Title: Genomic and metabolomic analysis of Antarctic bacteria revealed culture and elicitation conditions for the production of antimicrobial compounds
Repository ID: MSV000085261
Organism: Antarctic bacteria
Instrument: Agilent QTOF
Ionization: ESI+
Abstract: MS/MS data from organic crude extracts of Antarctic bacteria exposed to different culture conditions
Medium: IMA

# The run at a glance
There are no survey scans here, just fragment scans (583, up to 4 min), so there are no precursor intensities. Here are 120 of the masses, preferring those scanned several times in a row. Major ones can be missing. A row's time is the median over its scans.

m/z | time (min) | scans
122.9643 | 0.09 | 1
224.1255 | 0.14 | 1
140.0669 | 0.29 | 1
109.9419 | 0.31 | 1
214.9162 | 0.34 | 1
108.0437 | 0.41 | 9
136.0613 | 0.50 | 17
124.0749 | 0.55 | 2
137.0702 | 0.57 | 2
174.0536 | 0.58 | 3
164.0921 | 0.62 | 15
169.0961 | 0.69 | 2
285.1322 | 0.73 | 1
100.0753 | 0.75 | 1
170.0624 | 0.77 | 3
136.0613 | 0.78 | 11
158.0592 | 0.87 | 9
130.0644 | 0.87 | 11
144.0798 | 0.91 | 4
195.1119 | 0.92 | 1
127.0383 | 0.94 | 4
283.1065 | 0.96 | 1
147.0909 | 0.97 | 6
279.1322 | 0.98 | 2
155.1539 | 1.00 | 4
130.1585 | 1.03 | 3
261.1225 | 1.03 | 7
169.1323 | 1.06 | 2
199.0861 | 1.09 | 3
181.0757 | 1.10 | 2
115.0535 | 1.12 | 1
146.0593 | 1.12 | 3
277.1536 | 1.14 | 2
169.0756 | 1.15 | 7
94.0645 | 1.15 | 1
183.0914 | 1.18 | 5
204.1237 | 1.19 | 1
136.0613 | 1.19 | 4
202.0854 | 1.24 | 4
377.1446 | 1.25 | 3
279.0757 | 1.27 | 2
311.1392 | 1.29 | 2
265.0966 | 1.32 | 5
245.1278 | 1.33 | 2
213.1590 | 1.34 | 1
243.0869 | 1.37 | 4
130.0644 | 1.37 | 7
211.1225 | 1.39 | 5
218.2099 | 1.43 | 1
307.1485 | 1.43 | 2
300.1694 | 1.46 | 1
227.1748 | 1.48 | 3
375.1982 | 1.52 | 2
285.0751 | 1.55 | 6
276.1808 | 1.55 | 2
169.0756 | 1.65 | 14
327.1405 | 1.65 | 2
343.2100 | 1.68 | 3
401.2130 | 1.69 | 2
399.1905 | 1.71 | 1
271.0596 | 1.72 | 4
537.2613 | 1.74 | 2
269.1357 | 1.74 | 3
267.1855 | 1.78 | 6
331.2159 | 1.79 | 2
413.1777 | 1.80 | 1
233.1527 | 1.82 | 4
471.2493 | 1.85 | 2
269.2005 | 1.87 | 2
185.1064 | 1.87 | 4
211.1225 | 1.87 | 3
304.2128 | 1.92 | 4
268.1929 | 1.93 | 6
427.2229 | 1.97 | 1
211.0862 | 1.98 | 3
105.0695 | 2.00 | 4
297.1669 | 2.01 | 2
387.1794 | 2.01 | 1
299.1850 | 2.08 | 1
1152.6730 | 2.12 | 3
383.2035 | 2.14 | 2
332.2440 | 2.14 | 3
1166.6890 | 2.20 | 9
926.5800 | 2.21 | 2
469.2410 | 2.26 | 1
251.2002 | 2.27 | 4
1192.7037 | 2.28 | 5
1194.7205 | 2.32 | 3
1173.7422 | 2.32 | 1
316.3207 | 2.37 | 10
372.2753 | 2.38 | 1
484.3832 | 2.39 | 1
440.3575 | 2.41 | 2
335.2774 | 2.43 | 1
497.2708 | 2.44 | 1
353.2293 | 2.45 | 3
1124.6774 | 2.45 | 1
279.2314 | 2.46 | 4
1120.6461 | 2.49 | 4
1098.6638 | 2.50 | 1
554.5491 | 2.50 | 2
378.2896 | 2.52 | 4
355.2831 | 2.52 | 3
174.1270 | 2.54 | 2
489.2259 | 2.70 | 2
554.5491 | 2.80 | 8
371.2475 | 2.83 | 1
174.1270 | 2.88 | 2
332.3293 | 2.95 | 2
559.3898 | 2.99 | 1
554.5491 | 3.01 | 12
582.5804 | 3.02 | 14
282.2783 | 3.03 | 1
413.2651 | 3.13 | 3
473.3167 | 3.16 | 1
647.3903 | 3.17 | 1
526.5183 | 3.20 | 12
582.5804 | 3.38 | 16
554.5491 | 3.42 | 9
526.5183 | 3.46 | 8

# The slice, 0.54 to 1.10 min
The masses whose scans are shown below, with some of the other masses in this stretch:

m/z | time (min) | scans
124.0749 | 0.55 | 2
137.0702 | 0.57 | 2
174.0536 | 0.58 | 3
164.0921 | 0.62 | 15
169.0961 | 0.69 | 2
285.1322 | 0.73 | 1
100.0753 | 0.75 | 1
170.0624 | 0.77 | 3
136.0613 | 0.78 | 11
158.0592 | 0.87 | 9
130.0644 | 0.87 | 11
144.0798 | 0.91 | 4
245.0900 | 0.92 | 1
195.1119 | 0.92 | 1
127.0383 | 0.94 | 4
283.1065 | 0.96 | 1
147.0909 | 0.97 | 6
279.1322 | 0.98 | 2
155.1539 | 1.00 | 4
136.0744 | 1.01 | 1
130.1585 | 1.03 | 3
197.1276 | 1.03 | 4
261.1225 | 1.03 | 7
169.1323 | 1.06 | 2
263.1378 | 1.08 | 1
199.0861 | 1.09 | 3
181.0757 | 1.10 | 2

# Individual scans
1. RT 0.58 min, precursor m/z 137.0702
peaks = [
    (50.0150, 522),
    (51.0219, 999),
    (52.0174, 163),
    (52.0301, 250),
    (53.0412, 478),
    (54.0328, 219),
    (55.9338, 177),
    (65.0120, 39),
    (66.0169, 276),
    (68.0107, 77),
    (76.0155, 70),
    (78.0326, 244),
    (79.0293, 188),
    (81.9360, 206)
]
Tentative composition C7H9N2O+. Confidence 0.86.
Peak formulas, by exact mass:
- 51.0219 C4H3+
- 54.0328 C3H4N+
- 78.0326 C5H4N+
- 79.0293 C4H3N2+

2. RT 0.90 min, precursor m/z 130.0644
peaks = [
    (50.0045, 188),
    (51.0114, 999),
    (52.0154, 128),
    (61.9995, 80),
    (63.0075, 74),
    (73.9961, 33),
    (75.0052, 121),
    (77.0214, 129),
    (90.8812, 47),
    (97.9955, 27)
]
Ion C9H8N+, likely [M+H]+ of C9H7N; structure open. This scan alone may not settle the call. Confidence 0.83.
Chance of each structure for C9H7N [M+H]+:
- Quinoline, c1ccc2ncccc2c1 0.27
- not listed 0.73

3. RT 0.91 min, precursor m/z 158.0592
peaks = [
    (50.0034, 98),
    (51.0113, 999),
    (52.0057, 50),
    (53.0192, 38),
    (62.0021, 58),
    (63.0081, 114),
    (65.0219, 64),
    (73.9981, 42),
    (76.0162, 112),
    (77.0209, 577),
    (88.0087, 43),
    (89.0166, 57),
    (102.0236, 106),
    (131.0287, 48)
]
Ion C10H8NO+, likely [M+H]+ of C10H7NO; structure open. This scan alone may not settle the call. Confidence 0.79.
Peak formulas, by exact mass:
- 50.0034 C3N+
- 62.0021 C4N+

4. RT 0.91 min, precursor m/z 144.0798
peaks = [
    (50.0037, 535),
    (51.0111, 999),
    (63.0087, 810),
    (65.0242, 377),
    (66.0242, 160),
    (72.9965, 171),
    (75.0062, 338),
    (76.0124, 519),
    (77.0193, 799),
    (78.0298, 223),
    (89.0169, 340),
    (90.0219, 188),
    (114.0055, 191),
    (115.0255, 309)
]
The ion is C10H10N+. This scan alone may not settle the call. Some main peaks are unassigned, so the spectrum may be mixed.

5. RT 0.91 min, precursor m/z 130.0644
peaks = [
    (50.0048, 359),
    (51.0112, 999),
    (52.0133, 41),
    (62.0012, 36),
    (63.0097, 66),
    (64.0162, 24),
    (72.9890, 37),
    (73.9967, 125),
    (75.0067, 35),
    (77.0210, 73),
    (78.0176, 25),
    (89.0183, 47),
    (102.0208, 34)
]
[M+H]+ of C9H7N, probably Quinoline, c1ccc2ncccc2c1. Confidence 0.74.
Chance of each structure for C9H7N [M+H]+:
- Quinoline, c1ccc2ncccc2c1 0.74
- Isoquinoline, c1ccc2cnccc2c1 0.06
- not listed 0.20

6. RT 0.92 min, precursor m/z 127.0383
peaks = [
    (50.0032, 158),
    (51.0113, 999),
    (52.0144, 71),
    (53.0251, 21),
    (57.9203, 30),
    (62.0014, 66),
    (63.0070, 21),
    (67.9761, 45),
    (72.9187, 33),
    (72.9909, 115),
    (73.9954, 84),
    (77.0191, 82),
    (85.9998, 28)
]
Tentative composition C6H7O3+. Some main peaks are unassigned, so the spectrum may be mixed.

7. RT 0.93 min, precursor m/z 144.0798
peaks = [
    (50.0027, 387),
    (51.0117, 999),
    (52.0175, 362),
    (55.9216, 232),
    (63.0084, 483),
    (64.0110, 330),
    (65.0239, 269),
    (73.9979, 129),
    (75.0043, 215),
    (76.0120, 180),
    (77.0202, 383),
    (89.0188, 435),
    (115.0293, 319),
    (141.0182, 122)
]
The ion is C10H10N+. This scan alone may not settle the call. Some main peaks are unassigned, so the spectrum may be mixed.

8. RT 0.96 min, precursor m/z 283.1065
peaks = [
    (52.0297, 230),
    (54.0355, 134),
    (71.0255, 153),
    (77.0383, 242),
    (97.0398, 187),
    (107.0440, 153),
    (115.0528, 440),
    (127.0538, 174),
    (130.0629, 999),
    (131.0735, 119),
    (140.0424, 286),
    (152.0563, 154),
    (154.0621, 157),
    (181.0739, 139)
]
Ion C16H15N2O3+, likely [M+H]+ of C16H14N2O3; structure open. Confidence 0.88. Likely class: Harmala alkaloids. This scan alone may not settle the call.
Peak formulas, by exact mass:
- 77.0383 C6H5+
- 97.0398 C4H5N2O+
- 107.0440 C2H7N2O3+
- 115.0528 C9H7+
- 127.0538 C10H7+
- 181.0739 C12H9N2+

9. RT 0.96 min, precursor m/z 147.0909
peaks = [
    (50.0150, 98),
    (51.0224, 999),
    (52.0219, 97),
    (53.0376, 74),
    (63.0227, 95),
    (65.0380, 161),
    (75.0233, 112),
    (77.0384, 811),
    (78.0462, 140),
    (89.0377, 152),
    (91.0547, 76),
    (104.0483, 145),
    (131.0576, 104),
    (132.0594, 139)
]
[M+H]+ of C9H10N2, probably Dimethylbenzimidazole, Cc1cc2nc[nH]c2cc1C. Confidence 0.70.
Chance of each structure for C9H10N2 [M+H]+:
- Dimethylbenzimidazole, Cc1cc2nc[nH]c2cc1C 0.70
- not listed 0.30
Peak formulas, by exact mass:
- 51.0224 C4H3+
- 53.0376 C4H5+
- 63.0227 C5H3+
- 65.0380 C5H5+
- 77.0384 C6H5+ phenyl
- 89.0377 C7H5+
- 91.0547 C7H7+
- 104.0483 C7H6N+

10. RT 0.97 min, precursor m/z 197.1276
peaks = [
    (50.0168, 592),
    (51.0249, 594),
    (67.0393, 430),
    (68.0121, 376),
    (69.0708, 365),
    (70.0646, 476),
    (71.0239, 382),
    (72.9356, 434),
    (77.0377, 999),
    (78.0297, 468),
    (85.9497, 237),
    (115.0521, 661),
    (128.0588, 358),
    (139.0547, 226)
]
Tentative composition C10H17N2O2+. This scan alone may not settle the call. Some main peaks are unassigned, so the spectrum may be mixed.

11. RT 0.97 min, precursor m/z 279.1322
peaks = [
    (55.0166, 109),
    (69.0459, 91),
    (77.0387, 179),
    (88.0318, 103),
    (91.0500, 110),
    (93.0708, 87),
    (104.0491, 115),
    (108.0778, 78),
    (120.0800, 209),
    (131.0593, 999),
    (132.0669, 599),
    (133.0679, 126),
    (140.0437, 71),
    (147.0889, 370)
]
[M+H]+ of C14H18N2O4, probably alpha-ribazole, Cc1cc2ncn(C3OC(CO)C(O)C3O)c2cc1C. Confidence 0.75. Likely class: Nucleoside and nucleotide analogues.
Chance of each structure for C14H18N2O4 [M+H]+:
- alpha-ribazole, Cc1cc2ncn(C3OC(CO)C(O)C3O)c2cc1C 0.75
- 2-(5,6-dimethylbenzimidazol-1-yl)oxane-3,4,5-triol, Cc1cc2ncn(C3OCC(O)C(O)C3O)c2cc1C 0.04
- not listed 0.21
Peak formulas, by exact mass:
- 55.0166 C3H3O+
- 69.0459 C3H5N2+
- 77.0387 C6H5+ phenyl
- 91.0500 C2H7N2O2+
- 93.0708 C7H9+
- 104.0491 C7H6N+
- 120.0800 C8H10N+
- 131.0593 C8H7N2+

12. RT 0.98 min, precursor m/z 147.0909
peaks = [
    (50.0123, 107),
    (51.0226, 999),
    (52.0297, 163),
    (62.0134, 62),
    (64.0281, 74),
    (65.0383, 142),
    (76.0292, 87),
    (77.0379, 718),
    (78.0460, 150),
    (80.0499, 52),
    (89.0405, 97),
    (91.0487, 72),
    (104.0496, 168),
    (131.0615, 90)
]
[M+H]+ of C9H10N2, probably Dimethylbenzimidazole, Cc1cc2nc[nH]c2cc1C. Confidence 0.71.
Chance of each structure for C9H10N2 [M+H]+:
- Dimethylbenzimidazole, Cc1cc2nc[nH]c2cc1C 0.71
- not listed 0.29
Peak formulas, by exact mass:
- 51.0226 C4H3+
- 65.0383 C5H5+
- 77.0379 C6H5+ phenyl
- 80.0499 C5H6N+
- 104.0496 C7H6N+
- 131.0615 C8H7N2+

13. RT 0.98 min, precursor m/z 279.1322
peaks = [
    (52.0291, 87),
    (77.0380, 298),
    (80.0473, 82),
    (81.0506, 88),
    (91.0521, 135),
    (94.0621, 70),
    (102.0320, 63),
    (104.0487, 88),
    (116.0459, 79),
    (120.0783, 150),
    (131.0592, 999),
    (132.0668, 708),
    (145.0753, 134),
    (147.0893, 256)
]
[M+H]+ of C14H18N2O4, probably alpha-ribazole, Cc1cc2ncn(C3OC(CO)C(O)C3O)c2cc1C. Confidence 0.75. Likely class: Nucleoside and nucleotide analogues.
Chance of each structure for C14H18N2O4 [M+H]+:
- alpha-ribazole, Cc1cc2ncn(C3OC(CO)C(O)C3O)c2cc1C 0.75
- 2-(5,6-dimethylbenzimidazol-1-yl)oxane-3,4,5-triol, Cc1cc2ncn(C3OCC(O)C(O)C3O)c2cc1C 0.04
- not listed 0.21
Peak formulas, by exact mass:
- 77.0380 C6H5+ phenyl
- 102.0320 C7H4N+
- 104.0487 C7H6N+
- 131.0592 C8H7N2+
- 145.0753 C9H9N2+ from *n1cnc2cc(C)c(C)cc21

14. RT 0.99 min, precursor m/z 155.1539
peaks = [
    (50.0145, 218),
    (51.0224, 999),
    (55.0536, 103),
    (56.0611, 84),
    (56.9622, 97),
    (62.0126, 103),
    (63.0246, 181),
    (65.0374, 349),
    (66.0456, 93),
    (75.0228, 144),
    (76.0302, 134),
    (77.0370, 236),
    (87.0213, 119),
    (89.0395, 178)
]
The ion is C9H19N2+. This scan alone may not settle the call. Confidence 0.94.
Peak formulas, by exact mass:
- 51.0224 C4H3+
- 55.0536 C4H7+
- 65.0374 C5H5+
- 77.0370 C6H5+

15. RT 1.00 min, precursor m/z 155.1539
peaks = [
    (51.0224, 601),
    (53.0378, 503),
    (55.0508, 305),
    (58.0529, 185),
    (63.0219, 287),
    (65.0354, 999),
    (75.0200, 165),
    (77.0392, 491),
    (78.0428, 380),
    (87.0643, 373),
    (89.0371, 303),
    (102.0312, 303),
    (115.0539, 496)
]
The ion is C9H19N2+. This scan alone may not settle the call. Some main peaks are unassigned, so the spectrum may be mixed.

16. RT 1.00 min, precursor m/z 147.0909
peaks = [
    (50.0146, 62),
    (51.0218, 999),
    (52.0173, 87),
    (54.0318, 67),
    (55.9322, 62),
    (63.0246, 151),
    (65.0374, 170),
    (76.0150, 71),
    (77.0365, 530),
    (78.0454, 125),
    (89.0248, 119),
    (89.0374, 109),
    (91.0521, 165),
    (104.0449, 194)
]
[M+H]+ of C9H10N2, probably Dimethylbenzimidazole, Cc1cc2nc[nH]c2cc1C. Confidence 0.70.
Chance of each structure for C9H10N2 [M+H]+:
- Dimethylbenzimidazole, Cc1cc2nc[nH]c2cc1C 0.70
- not listed 0.30
Peak formulas, by exact mass:
- 51.0218 C4H3+
- 52.0173 C3H2N+
- 65.0374 C5H5+
- 89.0374 C7H5+

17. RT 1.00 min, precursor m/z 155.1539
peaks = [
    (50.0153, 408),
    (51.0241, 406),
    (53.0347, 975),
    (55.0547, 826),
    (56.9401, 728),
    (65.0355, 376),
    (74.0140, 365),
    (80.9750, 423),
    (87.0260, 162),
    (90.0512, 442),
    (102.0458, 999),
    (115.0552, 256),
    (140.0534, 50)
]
The ion is C9H19N2+. This scan alone may not settle the call. Some main peaks are unassigned, so the spectrum may be mixed.

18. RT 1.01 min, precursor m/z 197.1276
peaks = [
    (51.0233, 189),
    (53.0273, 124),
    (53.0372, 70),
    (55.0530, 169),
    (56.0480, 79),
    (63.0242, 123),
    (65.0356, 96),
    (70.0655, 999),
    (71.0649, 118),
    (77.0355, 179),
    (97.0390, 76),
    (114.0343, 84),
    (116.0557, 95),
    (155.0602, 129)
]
Ion C10H17N2O2+, likely [M+H]+ of C10H16N2O2; structure open. Confidence 0.79.
Peak formulas, by exact mass:
- 51.0233 C4H3+
- 53.0372 C4H5+
- 55.0530 C4H7+
- 56.0480 C3H6N+
- 63.0242 C5H3+
- 70.0655 C4H8N+
- 97.0390 C4H5N2O+

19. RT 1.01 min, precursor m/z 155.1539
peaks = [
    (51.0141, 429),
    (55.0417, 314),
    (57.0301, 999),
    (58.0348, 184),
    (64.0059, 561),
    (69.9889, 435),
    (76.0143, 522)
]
The ion is C9H19N2+. This scan alone may not settle the call. Some main peaks are unassigned, so the spectrum may be mixed.

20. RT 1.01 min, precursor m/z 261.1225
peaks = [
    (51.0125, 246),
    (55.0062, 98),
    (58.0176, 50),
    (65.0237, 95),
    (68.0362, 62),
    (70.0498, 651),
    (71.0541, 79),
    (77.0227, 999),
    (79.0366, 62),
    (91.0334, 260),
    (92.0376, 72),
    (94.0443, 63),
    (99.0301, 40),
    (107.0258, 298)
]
The ion is C14H17N2O3+. This scan alone may not settle the call.

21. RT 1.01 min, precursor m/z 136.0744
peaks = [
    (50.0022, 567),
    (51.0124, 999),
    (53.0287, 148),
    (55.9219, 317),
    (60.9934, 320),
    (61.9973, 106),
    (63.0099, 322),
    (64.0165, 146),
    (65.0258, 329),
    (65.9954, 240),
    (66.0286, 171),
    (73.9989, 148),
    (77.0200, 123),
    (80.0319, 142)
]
Tentative composition C8H10NO+. This scan alone may not settle the call. Some main peaks are unassigned, so the spectrum may be mixed.

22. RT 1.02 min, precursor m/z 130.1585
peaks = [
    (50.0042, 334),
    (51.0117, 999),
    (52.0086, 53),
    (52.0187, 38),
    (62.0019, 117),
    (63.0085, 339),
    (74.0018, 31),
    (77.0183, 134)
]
Tentative composition C8H20N+.

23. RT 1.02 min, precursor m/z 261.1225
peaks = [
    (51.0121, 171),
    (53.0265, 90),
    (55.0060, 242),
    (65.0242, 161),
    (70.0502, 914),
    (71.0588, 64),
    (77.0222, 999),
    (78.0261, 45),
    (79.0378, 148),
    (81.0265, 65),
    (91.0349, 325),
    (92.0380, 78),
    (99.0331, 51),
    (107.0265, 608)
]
The ion is C14H17N2O3+. This scan alone may not settle the call.

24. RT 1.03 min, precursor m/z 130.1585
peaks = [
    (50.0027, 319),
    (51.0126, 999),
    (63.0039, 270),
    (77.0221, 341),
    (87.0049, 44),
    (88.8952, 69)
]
Tentative composition C8H20N+. Some main peaks are unassigned, so the spectrum may be mixed.

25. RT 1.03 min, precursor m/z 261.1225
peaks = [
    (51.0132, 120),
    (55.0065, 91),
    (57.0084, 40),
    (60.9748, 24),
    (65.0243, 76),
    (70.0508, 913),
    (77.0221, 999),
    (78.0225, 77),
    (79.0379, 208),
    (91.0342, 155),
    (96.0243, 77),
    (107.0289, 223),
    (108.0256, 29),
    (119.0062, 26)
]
Likely cyclo(tyrosyl-prolyl), O=C1NC(Cc2ccc(O)cc2)C(=O)N2CCCC12 or a close isomer (C14H16N2O3, [M+H]+). Confidence 0.86. Likely class: Carboxylic acids and derivatives. This scan alone may not settle the call.
Peak formulas, by exact mass:
- 65.0243 CH5O3+
- 77.0221 C2H5O3+
- 79.0379 C2H7O3+

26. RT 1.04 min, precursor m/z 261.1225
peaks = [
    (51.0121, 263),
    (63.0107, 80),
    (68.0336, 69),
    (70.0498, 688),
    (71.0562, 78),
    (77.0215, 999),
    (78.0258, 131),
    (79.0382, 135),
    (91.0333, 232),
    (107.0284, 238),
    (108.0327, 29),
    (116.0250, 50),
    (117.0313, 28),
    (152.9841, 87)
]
The ion is C14H17N2O3+. This scan alone may not settle the call.

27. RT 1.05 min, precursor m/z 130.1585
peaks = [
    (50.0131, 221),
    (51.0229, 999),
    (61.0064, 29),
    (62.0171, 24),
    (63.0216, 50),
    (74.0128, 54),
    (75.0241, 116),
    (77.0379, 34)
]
The ion is C8H20N+. This scan alone may not settle the call.

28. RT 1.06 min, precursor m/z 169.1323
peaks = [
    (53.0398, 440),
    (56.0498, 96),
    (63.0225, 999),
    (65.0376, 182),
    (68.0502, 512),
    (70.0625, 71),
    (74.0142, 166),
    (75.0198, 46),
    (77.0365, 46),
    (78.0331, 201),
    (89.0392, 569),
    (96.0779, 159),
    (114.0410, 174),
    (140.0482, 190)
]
Tentative composition C9H17N2O+. Confidence 0.67.
Peak formulas, by exact mass:
- 53.0398 C4H5+
- 56.0498 C3H6N+
- 63.0225 C5H3+
- 65.0376 C5H5+
- 68.0502 C4H6N+
- 78.0331 C5H4N+
- 89.0392 C7H5+

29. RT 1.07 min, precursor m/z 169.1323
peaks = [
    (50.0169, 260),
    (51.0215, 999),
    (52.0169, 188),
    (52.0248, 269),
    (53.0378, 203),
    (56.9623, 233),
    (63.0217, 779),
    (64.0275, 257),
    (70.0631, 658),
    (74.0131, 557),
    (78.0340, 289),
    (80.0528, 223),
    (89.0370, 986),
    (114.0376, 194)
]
Tentative composition C9H17N2O+. This ion alone may not settle the call. Confidence 0.90.
Peak formulas, by exact mass:
- 51.0215 C4H3+
- 52.0169 C3H2N+
- 53.0378 C4H5+
- 63.0217 C5H3+
- 78.0340 C5H4N+
- 89.0370 C7H5+

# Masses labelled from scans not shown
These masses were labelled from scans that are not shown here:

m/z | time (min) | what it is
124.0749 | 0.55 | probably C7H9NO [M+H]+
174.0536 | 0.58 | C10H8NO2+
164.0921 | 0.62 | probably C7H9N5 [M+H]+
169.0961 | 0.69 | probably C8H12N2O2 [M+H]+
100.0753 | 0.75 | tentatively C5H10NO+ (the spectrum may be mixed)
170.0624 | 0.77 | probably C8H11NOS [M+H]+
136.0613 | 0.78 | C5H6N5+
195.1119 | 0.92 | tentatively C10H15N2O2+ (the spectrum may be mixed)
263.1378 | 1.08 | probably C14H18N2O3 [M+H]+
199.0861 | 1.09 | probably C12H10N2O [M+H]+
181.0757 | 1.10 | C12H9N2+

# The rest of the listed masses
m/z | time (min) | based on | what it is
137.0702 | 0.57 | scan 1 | tentatively C7H9N2O+
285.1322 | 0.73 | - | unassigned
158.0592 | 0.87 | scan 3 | probably C10H7NO [M+H]+
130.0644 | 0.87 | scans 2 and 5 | likely Quinoline, C9H7N [M+H]+
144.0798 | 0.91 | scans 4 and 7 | probably C10H10N+ (the spectrum may be mixed)
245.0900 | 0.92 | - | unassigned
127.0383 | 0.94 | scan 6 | tentatively C6H7O3+ (the spectrum may be mixed)
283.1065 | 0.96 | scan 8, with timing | probably C16H14N2O3 [M+H]+, though it may just be [M+Na]+ of the molecule that gives 261.1225 (likely cyclo(tyrosyl-prolyl) or an isomer)
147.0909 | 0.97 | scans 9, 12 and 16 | likely Dimethylbenzimidazole, C9H10N2 [M+H]+
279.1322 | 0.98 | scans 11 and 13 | likely alpha-ribazole, C14H18N2O4 [M+H]+
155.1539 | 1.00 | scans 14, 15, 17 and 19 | probably C9H19N2+
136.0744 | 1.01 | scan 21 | tentatively C8H10NO+ (the spectrum may be mixed)
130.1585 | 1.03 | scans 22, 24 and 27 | tentatively C8H20N+
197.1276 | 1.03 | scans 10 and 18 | probably C10H16N2O2 [M+H]+
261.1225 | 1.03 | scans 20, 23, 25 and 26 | likely cyclo(tyrosyl-prolyl) or an isomer, C14H16N2O3 [M+H]+
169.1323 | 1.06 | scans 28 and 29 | tentatively C9H17N2O+